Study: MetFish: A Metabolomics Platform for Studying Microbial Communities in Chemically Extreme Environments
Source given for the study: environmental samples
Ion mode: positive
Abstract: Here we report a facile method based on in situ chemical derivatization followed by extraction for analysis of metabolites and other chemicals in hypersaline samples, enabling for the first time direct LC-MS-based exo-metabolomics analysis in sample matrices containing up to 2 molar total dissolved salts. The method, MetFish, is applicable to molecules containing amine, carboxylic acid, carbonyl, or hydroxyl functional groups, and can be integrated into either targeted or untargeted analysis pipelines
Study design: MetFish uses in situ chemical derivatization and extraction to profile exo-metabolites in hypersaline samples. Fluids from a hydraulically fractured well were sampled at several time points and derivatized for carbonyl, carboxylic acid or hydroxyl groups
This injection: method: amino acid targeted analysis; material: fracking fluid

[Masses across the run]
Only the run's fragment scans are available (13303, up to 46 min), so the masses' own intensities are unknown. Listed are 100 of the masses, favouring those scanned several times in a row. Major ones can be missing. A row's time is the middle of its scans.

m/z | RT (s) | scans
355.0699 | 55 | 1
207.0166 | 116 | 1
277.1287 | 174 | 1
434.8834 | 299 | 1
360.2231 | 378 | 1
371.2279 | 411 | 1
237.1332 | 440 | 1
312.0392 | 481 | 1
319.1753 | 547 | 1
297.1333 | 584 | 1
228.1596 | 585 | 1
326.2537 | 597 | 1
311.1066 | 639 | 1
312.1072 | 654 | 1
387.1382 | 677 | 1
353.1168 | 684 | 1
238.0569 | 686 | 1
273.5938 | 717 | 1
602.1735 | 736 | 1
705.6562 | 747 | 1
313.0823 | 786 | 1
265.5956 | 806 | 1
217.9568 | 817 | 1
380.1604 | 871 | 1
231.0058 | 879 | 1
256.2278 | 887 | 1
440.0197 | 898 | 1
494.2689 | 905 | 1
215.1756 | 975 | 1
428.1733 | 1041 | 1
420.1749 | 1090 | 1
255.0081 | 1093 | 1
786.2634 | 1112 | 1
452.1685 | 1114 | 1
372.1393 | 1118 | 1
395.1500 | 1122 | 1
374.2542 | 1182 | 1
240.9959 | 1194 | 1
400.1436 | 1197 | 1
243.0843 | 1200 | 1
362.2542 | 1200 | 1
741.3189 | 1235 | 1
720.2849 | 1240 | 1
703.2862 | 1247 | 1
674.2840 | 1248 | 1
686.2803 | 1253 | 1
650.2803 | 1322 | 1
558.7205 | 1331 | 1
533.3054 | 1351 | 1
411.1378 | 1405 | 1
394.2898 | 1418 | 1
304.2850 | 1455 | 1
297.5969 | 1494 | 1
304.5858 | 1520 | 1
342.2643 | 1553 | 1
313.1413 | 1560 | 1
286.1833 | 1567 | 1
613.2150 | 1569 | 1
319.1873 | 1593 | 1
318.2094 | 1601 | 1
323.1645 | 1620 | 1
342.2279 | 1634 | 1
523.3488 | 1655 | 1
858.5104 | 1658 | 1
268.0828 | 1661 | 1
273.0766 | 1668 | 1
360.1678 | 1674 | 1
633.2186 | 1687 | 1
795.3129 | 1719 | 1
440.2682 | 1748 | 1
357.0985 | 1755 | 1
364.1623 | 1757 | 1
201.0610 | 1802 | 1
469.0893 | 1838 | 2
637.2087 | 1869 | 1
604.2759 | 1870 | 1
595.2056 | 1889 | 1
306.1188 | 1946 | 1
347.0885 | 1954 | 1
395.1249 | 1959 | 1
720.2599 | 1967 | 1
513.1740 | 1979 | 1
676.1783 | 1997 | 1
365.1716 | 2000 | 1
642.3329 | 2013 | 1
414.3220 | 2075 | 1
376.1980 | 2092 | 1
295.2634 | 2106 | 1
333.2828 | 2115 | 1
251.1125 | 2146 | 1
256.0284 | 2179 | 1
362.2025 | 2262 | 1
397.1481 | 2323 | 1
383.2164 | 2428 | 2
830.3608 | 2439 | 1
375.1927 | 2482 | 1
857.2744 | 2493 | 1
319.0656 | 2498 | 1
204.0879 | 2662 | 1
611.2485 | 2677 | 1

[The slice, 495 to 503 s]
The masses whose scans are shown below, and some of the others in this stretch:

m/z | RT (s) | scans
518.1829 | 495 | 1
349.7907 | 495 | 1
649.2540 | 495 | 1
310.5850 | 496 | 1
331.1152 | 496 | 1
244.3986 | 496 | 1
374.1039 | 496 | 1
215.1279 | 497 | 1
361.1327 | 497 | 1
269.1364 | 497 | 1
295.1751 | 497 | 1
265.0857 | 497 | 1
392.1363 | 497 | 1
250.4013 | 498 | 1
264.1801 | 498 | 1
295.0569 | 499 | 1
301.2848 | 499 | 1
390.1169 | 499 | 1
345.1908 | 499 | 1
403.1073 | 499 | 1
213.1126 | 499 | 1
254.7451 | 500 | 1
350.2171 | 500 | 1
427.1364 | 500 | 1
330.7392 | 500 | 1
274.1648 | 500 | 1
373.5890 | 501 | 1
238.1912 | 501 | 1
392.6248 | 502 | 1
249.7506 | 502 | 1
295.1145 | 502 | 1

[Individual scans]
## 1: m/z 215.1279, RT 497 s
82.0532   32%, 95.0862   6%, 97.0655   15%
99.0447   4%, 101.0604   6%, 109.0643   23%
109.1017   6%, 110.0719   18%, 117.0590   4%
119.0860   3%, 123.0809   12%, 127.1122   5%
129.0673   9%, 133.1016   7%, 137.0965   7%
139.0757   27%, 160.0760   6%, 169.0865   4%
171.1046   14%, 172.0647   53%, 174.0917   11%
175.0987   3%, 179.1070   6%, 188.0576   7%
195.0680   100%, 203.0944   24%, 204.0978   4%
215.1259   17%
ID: The ion is C11H19O4+. This scan alone may not settle the call. Some main peaks are unassigned, so the spectrum may be mixed.

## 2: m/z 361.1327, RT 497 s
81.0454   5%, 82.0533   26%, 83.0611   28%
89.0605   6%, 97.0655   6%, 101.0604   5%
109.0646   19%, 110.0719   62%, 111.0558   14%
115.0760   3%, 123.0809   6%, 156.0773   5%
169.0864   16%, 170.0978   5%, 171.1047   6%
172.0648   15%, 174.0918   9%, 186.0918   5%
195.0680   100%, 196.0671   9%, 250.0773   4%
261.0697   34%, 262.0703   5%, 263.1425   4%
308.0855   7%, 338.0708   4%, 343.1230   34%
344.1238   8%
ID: Precursor loses H2O to 343.1230. By mass alone: 123.0809 C8H11O+, 111.0558 C5H7N2O+, 110.0719 C5H8N3+, 101.0604 C5H9O2+, 97.0655 C6H9O+, 89.0605 C4H9O2+, 83.0611 C4H7N2+. Formula candidates: C17H21N4O3S+, score 0.09. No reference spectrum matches.

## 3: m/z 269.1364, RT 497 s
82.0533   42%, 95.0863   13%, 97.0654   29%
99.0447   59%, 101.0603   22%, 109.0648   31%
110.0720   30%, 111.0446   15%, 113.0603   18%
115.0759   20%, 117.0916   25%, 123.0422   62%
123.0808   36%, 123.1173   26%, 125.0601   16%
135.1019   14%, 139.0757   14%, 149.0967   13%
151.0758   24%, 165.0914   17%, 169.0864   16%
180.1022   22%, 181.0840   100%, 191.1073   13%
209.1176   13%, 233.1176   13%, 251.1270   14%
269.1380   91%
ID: Precursor loses H2O to 251.1270. By mass alone: 135.1019 C6H15O3+, 123.1173 C9H15+, 117.0916 C6H13O2+, 115.0759 C6H11O2+, 113.0603 C6H9O2+, 110.0720 C5H8N3+, 101.0603 C5H9O2+, 99.0447 C5H7O2+, 97.0654 C6H9O+, 95.0863 C7H11+. No formula scored well. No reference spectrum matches.

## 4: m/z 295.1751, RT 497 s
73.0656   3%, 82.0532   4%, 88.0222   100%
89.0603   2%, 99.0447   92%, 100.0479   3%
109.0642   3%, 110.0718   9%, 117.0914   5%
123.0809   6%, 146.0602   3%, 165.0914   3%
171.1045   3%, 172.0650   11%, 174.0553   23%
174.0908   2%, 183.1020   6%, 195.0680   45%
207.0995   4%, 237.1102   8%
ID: By mass alone: 110.0718 C5H8N3+, 99.0447 C5H7O2+. No formula scored well. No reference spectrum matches.

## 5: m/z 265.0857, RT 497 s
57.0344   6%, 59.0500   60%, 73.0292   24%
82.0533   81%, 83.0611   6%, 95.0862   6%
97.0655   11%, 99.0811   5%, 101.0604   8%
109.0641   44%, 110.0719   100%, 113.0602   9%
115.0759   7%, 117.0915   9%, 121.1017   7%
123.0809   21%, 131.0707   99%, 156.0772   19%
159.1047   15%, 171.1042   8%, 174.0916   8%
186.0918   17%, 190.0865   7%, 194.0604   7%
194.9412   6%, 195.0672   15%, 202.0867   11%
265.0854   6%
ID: By mass alone: 131.0707 C6H11O3+, 123.0809 C8H11O+, 121.1017 C9H13+, 117.0915 C6H13O2+, 115.0759 C6H11O2+, 113.0602 C6H9O2+, 110.0719 C5H8N3+, 101.0604 C5H9O2+, 99.0811 C6H11O+, 97.0655 C6H9O+, 95.0862 C7H11+, 83.0611 C4H7N2+, 73.0292 C3H5O2+, 59.0500 C3H7O+, 57.0344 C3H5O+. No formula scored well. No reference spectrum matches.

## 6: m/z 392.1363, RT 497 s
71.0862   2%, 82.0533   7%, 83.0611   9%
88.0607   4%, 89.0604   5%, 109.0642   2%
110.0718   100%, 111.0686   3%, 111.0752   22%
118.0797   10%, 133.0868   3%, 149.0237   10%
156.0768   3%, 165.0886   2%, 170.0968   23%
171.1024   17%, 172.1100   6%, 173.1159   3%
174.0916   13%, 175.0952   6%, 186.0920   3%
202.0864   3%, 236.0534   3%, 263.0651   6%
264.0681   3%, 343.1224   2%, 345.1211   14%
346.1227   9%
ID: By mass alone: 110.0718 C5H8N3+, 89.0604 C4H9O2+, 83.0611 C4H7N2+. No formula scored well. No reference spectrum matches.

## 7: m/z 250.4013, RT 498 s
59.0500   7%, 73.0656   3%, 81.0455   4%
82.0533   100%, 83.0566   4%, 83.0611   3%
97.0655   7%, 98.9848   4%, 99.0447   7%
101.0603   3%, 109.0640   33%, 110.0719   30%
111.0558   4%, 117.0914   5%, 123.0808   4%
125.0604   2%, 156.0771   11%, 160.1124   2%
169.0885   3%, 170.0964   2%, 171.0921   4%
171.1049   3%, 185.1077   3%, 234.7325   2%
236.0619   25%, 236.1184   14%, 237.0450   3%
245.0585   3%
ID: No formula scored well. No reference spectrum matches.

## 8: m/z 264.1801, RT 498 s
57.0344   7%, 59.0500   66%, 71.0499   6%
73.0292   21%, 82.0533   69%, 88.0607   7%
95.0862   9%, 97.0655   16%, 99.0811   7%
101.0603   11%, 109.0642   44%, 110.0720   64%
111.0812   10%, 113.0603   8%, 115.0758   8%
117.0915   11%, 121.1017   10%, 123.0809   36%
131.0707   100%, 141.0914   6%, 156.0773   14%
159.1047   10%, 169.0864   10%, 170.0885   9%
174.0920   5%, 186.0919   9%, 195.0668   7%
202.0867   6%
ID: By mass alone: 131.0707 C6H11O3+, 121.1017 C9H13+, 117.0915 C6H13O2+, 115.0758 C6H11O2+, 110.0720 C5H8N3+, 101.0603 C5H9O2+, 99.0811 C6H11O+, 95.0862 C7H11+, 73.0292 C3H5O2+, 71.0499 C4H7O+, 59.0500 C3H7O+, 57.0344 C3H5O+. No formula scored well. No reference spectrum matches.

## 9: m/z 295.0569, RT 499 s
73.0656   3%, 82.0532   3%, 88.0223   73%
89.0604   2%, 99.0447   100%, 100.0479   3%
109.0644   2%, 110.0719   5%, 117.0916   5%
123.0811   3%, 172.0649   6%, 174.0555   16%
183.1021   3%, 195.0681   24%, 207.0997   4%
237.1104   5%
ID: By mass alone: 117.0916 C6H13O2+, 99.0447 C5H7O2+. Formula candidates: C13H15N2O2S2+, score 0.34. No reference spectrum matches.

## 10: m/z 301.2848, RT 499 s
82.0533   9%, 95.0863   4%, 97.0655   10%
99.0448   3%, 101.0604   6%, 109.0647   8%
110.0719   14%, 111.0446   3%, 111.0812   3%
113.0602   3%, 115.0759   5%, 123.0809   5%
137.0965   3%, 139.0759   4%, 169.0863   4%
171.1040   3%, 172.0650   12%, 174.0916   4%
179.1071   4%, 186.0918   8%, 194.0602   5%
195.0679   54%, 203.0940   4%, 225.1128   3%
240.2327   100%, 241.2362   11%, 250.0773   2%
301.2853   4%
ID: Likely formula C17H36N2O2 ([M+H]+, ion C17H37N2O2+). Estimated probability 0.78.
Fragment ions: 97.0655 C6H9O+ | 101.0604 C5H9O2+ | 109.0647 C7H9O+ | 115.0759 C6H11O2+ (loss of C11H26N2) | 123.0809 C8H11O+ | 139.0759 C8H11O2+ | 240.2327 C15H30NO+ (loss of C2H7NO) | 301.2853 precursor

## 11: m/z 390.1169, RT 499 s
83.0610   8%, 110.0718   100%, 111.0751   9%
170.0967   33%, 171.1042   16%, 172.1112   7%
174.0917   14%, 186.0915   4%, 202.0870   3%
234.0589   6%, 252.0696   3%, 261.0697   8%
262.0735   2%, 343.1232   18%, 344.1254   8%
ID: By mass alone: 110.0718 C5H8N3+, 83.0610 C4H7N2+. No formula scored well. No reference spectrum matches.

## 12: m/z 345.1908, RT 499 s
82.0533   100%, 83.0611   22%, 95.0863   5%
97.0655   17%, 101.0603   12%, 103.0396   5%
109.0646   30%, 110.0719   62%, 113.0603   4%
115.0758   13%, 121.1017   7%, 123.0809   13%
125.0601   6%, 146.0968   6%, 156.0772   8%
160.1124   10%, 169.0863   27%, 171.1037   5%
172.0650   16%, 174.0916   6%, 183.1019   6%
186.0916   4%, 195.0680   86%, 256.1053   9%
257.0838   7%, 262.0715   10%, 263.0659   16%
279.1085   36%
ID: By mass alone: 160.1124 C11H14N+, 156.0772 C6H10N3O2+, 146.0968 C10H12N+, 125.0601 C7H9O2+, 123.0809 C8H11O+, 121.1017 C9H13+, 115.0758 C6H11O2+, 110.0719 C5H8N3+, 103.0396 C4H7O3+, 101.0603 C5H9O2+, 97.0655 C6H9O+, 83.0611 C4H7N2+. No formula scored well. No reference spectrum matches.

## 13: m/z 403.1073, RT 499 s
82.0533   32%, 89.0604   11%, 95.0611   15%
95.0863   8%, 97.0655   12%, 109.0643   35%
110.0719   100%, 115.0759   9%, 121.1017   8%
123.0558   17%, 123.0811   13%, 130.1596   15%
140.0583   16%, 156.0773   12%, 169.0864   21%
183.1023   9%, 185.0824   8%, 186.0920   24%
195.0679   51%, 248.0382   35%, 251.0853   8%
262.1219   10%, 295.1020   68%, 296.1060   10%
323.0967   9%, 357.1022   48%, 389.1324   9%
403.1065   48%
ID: Precursor loses CH2O2 to 357.1022. Formula candidates: C18H19N4O5S+, score 0.69. If right, neutral C18H18N4O5S, [M+H]+. Assuming C18H19N4O5S+: assigned product ions: 357.1022 C17H17N4O3S+, 251.0853 C12H15N2O2S+, 248.0382 C12H10NO3S+, 195.0679 C11H7N4+, 186.0920 C12H12NO+, 183.1023 C10H15O3+, 169.0864 C9H13O3+, 156.0773 C6H10N3O2+, 123.0811 C8H11O+, 123.0558 C6H7N2O+, 121.1017 C9H13+, 115.0759 C6H11O2+, 110.0719 C5H8N3+, 97.0655 C6H9O+, 95.0863 C7H11+, 95.0611 C5H7N2+. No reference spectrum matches.

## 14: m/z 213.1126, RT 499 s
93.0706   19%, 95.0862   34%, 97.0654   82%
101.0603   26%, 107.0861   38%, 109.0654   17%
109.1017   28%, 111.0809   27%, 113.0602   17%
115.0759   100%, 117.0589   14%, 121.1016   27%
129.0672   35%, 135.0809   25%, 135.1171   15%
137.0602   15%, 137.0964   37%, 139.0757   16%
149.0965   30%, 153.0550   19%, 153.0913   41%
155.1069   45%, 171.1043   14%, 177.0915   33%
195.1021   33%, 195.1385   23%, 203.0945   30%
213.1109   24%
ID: The ion is C11H17O4+. Estimated probability 0.98.
Fragment ions: 93.0706 C7H9+ (loss of C4H8O4) | 95.0862 C7H11+ (loss of C4H6O4) | 97.0654 C6H9O+ (loss of C5H8O3) | 101.0603 C5H9O2+ (loss of C6H8O2) | 107.0861 C8H11+ (loss of C3H6O4) | 109.0654 C7H9O+ (loss of C4H8O3) | 109.1017 C8H13+ (loss of C3H4O4) | 111.0809 C7H11O+ (loss of C4H6O3) | 113.0602 C6H9O2+ (loss of C5H8O2) | 115.0759 C6H11O2+ (loss of C5H6O2) | 121.1016 C9H13+ (loss of C2H4O4) | 135.0809 C9H11O+ (loss of C2H6O3) | 135.1171 C10H15+ (loss of CH2O4) | 137.0602 C8H9O2+ (loss of C3H8O2) | 137.0964 C9H13O+ (loss of C2H4O3) | 139.0757 C8H11O2+ (loss of C3H6O2) | 149.0965 C10H13O+ (loss of CH2O2 + H2O) | 153.0550 C8H9O3+ (loss of C3H8O) | 153.0913 C9H13O2+ (loss of C2H4O2) | 155.1069 C9H15O2+ (loss of C2H2O2) | 177.0915 C11H13O2+ (loss of 2 H2O) | 195.1021 C11H15O3+ (loss of H2O) | 213.1109 precursor

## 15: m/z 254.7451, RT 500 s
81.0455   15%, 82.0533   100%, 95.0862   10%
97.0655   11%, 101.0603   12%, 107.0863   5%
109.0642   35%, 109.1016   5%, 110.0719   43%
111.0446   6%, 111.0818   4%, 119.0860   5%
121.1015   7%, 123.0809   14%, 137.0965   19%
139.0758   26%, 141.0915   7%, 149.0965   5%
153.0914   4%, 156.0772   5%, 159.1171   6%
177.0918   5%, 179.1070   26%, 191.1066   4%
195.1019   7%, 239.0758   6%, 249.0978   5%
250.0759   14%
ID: No formula scored well. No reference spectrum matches.

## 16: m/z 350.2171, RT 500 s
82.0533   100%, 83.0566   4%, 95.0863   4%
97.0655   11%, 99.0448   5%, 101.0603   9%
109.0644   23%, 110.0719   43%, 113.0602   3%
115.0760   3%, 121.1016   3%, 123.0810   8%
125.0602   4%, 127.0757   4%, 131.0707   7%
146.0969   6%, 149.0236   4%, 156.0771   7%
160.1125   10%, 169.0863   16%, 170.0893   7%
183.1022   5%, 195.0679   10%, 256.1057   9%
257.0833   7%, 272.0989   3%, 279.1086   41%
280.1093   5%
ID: By mass alone: 160.1125 C11H14N+, 156.0771 C6H10N3O2+, 146.0969 C10H12N+, 131.0707 C6H11O3+, 123.0810 C8H11O+, 110.0719 C5H8N3+, 101.0603 C5H9O2+, 97.0655 C6H9O+. No formula scored well. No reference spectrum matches.

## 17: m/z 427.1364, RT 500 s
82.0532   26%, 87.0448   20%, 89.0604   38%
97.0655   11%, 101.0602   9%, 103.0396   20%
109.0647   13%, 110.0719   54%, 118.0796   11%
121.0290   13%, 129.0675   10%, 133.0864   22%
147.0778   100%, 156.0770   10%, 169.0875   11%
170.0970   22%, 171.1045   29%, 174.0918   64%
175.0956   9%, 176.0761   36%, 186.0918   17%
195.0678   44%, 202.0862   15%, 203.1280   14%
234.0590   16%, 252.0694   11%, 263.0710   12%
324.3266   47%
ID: By mass alone: 169.0875 C9H13O3+, 156.0770 C6H10N3O2+, 133.0864 C6H13O3+, 110.0719 C5H8N3+, 103.0396 C4H7O3+, 101.0602 C5H9O2+, 97.0655 C6H9O+, 89.0604 C4H9O2+, 87.0448 C4H7O2+. Formula candidates: C19H19N6O6+, score 0.11. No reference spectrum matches.

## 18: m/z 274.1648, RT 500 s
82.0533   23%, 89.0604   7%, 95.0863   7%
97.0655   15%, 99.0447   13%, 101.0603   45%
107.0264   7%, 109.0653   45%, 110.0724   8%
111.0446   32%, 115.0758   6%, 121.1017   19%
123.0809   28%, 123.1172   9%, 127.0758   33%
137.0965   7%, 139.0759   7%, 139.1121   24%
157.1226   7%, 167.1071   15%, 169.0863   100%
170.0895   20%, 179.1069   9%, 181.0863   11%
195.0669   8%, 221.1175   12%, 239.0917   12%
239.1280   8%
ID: Tentative composition C13H24NO5+. Estimated probability 0.54.
Fragment ions: 89.0604 C4H9O2+ (loss of C9H15NO3) | 95.0863 C7H11+ (loss of C6H13NO5) | 97.0655 C6H9O+ (loss of C7H15NO4) | 99.0447 C5H7O2+ (loss of C8H17NO3) | 101.0603 C5H9O2+ (loss of C8H15NO3) | 109.0653 C7H9O+ (loss of C6H15NO4) | 111.0446 C6H7O2+ (loss of C7H17NO3) | 115.0758 C6H11O2+ (loss of C7H13NO3) | 121.1017 C9H13+ (loss of C4H11NO5) | 123.0809 C8H11O+ (loss of C5H13NO4) | 123.1172 C9H15+ (loss of C4H9NO5) | 127.0758 C7H11O2+ (loss of C6H13NO3) | 137.0965 C9H13O+ (loss of C4H11NO4) | 139.0759 C8H11O2+ (loss of C5H13NO3) | 139.1121 C9H15O+ (loss of C4H9NO4) | 157.1226 C9H17O2+ (loss of C4H7NO3) | 167.1071 C10H15O2+ (loss of C3H9NO3) | 169.0863 C9H13O3+ (loss of C4H11NO2) | 179.1069 C11H15O2+ | 181.0863 C10H13O3+ | 221.1175 C13H17O3+ (loss of 2 H2O + NH3) | 239.1280 C13H19O4+ (loss of H2O + NH3)

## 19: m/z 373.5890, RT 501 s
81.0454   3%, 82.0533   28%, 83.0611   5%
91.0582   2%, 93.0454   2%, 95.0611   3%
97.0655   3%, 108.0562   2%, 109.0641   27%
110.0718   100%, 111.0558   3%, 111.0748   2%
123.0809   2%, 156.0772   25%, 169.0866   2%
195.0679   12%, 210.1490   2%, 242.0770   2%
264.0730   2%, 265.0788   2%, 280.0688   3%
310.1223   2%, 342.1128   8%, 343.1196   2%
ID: By mass alone: 156.0772 C6H10N3O2+, 110.0718 C5H8N3+, 83.0611 C4H7N2+. No formula scored well. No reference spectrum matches.

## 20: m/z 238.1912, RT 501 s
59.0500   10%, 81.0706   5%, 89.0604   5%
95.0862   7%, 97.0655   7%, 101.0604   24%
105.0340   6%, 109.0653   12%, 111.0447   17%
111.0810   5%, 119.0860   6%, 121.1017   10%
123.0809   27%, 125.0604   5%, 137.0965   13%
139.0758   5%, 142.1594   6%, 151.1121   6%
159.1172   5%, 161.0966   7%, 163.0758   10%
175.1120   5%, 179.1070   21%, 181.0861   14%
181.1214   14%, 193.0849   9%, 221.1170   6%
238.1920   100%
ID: By mass alone: 142.1594 C9H20N+, 123.0809 C8H11O+, 121.1017 C9H13+, 119.0860 C9H11+, 111.0810 C7H11O+, 109.0653 C7H9O+, 97.0655 C6H9O+, 95.0862 C7H11+, 81.0706 C6H9+, 59.0500 C3H7O+. No formula scored well. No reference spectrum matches.

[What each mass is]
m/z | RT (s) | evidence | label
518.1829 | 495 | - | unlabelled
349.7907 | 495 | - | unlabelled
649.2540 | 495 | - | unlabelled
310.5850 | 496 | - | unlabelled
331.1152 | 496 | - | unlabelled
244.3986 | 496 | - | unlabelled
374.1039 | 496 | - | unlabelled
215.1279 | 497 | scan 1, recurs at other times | probably C11H19O4+ (the spectrum may be mixed) (perhaps background, or a peak's tail)
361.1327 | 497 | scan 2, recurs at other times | unlabelled (perhaps background, or a peak's tail)
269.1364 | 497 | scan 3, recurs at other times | unlabelled (perhaps background, or a peak's tail)
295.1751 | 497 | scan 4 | unlabelled
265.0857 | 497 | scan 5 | unlabelled
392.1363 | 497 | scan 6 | unlabelled
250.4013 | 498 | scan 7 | unlabelled
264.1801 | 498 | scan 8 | unlabelled
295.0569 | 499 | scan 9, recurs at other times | unlabelled (perhaps background, or a peak's tail)
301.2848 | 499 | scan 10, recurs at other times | probably C17H36N2O2 [M+H]+ (perhaps background, or a peak's tail)
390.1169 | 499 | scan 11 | unlabelled
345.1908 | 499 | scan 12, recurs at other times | unlabelled (perhaps background, or a peak's tail)
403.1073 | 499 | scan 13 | unlabelled
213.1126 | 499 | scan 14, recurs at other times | C11H17O4+ (perhaps background, or a peak's tail)
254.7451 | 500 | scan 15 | unlabelled
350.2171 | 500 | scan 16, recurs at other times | unlabelled (perhaps background, or a peak's tail)
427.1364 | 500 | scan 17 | unlabelled
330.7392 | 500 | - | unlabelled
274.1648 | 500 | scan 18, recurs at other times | tentatively C13H24NO5+ (perhaps background, or a peak's tail)
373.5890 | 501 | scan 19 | unlabelled
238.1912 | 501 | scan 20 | unlabelled
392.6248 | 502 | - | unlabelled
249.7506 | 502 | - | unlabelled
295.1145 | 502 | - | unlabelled